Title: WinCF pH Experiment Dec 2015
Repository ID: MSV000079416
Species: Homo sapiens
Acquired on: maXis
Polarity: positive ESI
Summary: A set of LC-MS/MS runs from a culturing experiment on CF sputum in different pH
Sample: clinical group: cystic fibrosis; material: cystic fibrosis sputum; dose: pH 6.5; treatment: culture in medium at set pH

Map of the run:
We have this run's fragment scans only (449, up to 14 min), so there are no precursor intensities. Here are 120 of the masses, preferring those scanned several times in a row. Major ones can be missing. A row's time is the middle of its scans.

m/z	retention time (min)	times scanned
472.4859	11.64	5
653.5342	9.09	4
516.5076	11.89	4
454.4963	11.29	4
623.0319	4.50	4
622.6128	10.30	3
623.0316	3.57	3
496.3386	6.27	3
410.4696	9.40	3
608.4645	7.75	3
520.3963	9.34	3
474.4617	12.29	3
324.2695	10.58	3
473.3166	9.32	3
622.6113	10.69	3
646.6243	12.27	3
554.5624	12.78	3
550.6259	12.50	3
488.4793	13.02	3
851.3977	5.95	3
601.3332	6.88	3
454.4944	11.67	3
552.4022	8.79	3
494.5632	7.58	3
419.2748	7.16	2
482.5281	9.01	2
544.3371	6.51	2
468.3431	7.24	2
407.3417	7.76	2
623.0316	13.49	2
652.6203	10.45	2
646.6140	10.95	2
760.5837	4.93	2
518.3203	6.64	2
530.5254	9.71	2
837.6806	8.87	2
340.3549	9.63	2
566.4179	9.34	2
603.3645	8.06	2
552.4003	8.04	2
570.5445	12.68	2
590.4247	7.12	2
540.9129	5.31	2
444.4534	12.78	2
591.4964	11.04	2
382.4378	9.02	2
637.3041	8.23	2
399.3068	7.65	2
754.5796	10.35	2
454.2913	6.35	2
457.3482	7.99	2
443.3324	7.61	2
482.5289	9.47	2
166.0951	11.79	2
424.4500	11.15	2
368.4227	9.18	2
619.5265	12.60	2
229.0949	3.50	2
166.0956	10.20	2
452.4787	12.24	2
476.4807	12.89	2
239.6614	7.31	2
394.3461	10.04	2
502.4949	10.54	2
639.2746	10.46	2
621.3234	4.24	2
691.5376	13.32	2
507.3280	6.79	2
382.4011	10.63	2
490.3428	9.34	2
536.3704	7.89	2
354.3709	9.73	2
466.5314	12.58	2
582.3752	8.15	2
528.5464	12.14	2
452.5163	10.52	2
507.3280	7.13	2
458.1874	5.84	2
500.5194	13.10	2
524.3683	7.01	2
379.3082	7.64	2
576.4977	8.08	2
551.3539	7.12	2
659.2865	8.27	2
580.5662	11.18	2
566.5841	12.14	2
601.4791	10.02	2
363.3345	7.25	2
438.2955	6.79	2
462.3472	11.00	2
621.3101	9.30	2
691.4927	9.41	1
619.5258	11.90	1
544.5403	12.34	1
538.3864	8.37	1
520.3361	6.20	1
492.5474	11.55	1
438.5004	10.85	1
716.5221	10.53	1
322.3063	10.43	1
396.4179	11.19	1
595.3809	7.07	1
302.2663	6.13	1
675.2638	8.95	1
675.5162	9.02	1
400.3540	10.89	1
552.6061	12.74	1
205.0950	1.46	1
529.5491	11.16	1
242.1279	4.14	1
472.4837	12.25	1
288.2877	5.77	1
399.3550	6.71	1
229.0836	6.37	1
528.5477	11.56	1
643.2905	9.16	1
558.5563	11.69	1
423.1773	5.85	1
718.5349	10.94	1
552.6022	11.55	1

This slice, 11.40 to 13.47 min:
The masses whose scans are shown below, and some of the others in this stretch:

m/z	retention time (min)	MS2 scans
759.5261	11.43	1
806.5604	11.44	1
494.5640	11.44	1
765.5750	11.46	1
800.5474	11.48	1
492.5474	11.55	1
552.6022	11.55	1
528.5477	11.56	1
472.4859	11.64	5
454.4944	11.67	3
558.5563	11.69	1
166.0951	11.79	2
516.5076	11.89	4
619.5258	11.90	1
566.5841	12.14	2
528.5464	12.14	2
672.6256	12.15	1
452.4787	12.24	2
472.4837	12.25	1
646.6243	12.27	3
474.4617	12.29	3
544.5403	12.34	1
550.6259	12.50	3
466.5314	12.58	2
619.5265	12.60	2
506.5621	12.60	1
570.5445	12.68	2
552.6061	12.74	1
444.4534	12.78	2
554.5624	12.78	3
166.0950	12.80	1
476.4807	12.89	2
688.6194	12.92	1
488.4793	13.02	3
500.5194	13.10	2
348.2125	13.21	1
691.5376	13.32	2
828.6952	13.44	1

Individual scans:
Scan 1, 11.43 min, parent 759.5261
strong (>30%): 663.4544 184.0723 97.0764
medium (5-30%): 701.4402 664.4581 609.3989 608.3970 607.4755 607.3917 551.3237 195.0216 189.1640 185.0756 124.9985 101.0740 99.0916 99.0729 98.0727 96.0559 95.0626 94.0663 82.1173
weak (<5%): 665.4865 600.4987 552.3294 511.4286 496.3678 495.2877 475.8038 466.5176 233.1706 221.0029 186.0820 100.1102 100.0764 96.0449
Likely the lipid PC 32:4;O (C40H72NO9P, [M+NH4]+).

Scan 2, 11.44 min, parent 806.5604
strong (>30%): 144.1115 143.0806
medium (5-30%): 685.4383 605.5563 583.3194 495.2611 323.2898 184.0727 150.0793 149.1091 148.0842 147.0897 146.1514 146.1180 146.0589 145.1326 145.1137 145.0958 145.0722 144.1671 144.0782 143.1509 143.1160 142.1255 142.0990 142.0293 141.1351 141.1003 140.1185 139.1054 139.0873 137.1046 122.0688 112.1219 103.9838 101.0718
Best ion formula, uncertain: C46H81NO8P+. This scan alone may not settle the call. Much of the strong signal is not assigned to this ion.

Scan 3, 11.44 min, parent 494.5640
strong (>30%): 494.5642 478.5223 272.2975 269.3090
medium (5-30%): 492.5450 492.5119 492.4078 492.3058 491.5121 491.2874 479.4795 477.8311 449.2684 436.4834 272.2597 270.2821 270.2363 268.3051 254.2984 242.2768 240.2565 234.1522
Best ion formula, uncertain: C34H72N+.

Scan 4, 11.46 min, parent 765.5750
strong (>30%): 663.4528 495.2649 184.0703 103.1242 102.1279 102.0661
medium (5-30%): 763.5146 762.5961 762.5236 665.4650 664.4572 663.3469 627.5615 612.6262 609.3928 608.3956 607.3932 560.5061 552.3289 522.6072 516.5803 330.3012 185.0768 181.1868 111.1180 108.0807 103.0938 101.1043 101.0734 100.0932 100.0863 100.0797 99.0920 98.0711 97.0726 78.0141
By mass alone: 108.0807 C7H10N+, 102.1279 C6H16N+, 99.0920 C5H11N2+.

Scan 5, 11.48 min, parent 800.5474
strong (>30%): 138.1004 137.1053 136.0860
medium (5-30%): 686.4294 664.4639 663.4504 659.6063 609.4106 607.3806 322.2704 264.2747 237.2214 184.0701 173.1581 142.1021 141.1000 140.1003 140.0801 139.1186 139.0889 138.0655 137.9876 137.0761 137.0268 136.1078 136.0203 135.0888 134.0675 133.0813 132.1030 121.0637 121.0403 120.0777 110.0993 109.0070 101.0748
Best ion formula, uncertain: C42H79N3O9P+. Another ion of the same compound would help confirm this. Much of the strong signal is not assigned to this ion.

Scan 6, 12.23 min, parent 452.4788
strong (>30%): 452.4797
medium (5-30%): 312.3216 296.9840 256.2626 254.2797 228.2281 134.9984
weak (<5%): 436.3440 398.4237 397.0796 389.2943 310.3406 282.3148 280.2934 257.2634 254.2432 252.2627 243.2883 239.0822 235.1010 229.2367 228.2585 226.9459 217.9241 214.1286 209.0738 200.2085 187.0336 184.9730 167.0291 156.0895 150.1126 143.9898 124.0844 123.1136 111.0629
Best ion formula, uncertain: C30H62NO+.

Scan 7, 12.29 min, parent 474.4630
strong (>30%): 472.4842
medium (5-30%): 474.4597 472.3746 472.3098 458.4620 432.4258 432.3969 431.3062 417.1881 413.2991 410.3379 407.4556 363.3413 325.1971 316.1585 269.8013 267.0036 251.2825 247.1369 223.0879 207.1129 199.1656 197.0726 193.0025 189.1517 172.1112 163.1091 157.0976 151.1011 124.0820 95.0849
Best ion formula, uncertain: C30H61NNaO+. Another ion of the same compound would help confirm this. Much of the strong signal is not assigned to this ion.

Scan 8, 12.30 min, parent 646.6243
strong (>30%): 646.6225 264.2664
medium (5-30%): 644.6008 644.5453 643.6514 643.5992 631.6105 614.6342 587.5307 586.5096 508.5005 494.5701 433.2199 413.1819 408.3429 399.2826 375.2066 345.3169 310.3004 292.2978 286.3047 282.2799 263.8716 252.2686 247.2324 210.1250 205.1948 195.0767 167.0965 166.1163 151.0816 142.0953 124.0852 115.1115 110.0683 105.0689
By mass alone: 105.0689 C8H9+.

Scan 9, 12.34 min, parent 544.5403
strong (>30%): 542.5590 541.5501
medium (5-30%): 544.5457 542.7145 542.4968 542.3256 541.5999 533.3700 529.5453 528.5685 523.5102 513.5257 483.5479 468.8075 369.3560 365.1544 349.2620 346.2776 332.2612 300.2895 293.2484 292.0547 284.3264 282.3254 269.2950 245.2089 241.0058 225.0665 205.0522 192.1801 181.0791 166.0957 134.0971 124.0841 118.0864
By mass alone: 134.0971 C9H12N+, 118.0864 C5H12NO2+.

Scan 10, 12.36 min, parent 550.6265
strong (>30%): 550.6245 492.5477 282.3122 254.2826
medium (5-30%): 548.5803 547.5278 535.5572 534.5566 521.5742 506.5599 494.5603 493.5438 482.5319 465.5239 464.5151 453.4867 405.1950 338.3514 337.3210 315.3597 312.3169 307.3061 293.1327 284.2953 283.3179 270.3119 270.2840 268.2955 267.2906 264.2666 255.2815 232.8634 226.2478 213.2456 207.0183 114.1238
Best ion formula, uncertain: C38H80N+.

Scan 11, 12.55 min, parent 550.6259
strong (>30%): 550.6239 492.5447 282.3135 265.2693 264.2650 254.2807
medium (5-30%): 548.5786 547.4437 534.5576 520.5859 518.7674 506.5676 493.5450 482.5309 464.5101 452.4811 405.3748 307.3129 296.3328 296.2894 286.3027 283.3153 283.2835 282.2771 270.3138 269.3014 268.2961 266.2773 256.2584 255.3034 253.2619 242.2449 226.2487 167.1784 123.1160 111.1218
Best ion formula, uncertain: C38H80N+. This scan alone may not settle the call. Much of the strong signal is not assigned to this ion.

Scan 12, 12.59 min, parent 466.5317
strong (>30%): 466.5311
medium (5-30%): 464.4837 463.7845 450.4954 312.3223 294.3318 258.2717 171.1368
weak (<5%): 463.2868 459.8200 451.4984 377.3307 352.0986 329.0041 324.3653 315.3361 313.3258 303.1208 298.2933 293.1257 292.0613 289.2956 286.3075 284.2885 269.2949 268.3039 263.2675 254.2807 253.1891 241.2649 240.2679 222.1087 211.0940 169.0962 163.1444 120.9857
Best ion formula, uncertain: C32H68N+.

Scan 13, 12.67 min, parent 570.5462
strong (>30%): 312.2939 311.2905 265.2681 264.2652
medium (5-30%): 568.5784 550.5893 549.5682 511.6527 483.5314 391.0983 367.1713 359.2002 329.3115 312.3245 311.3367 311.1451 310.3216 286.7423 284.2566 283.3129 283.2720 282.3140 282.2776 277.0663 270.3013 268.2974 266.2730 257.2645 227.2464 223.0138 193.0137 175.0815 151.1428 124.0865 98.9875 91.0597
Best ion formula, uncertain: C35H72NO4+. This scan alone may not settle the call. Much of the strong signal is not assigned to this ion.

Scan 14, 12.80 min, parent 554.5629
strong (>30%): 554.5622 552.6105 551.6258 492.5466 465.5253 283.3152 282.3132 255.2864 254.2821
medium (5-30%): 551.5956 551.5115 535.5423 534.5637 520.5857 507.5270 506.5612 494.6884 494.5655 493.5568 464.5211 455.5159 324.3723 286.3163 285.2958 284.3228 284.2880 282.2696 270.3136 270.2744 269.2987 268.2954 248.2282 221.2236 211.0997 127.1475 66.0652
Losses from the precursor: CH4S to 506.5612. By mass alone: 127.1475 C9H19+.

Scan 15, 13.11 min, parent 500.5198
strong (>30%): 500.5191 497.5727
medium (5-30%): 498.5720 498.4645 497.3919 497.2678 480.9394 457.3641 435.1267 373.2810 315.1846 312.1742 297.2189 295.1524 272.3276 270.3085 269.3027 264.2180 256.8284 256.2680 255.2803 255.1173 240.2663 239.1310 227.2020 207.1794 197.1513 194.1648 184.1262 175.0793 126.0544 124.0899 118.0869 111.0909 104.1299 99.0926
By mass alone: 118.0869 C5H12NO2+, 111.0909 C6H11N2+.

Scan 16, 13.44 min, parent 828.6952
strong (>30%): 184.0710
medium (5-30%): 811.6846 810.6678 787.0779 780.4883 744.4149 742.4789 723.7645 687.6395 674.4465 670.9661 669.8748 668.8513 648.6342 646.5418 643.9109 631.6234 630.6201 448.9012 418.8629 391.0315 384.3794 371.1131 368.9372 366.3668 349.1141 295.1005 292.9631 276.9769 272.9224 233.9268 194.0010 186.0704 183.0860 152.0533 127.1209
Best ion formula, uncertain: C47H95N3O6P+. This scan alone may not settle the call.

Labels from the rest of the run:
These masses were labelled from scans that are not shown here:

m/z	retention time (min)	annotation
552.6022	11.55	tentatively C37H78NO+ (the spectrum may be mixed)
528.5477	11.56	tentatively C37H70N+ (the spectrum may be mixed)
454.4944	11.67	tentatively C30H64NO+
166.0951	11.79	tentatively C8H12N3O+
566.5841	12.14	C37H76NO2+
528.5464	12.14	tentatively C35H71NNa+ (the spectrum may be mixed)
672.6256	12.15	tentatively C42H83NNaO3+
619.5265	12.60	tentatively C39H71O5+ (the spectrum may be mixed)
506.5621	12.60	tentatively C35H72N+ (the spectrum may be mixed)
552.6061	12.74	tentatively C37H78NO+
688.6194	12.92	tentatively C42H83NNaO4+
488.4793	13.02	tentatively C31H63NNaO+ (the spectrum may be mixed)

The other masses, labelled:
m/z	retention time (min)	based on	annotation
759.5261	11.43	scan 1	likely PC 32:4;O, C40H72NO9P [M+NH4]+
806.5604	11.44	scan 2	tentatively C46H81NO8P+ (the spectrum may be mixed)
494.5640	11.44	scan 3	tentatively C34H72N+
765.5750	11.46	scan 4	unlabelled
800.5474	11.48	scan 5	tentatively C42H79N3O9P+ (the spectrum may be mixed)
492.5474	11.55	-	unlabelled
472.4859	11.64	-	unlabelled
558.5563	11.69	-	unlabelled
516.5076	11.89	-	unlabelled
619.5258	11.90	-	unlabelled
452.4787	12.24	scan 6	tentatively C30H62NO+
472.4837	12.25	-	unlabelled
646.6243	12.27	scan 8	unlabelled
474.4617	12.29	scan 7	tentatively C30H61NNaO+ (the spectrum may be mixed)
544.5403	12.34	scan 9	unlabelled
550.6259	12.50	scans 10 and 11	tentatively C38H80N+
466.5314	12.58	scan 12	tentatively C32H68N+
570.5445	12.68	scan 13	tentatively C35H72NO4+ (the spectrum may be mixed)
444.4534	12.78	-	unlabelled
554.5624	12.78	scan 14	unlabelled
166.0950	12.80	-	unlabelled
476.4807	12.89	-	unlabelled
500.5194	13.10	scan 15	unlabelled
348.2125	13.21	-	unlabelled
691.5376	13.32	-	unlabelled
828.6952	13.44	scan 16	tentatively C47H95N3O6P+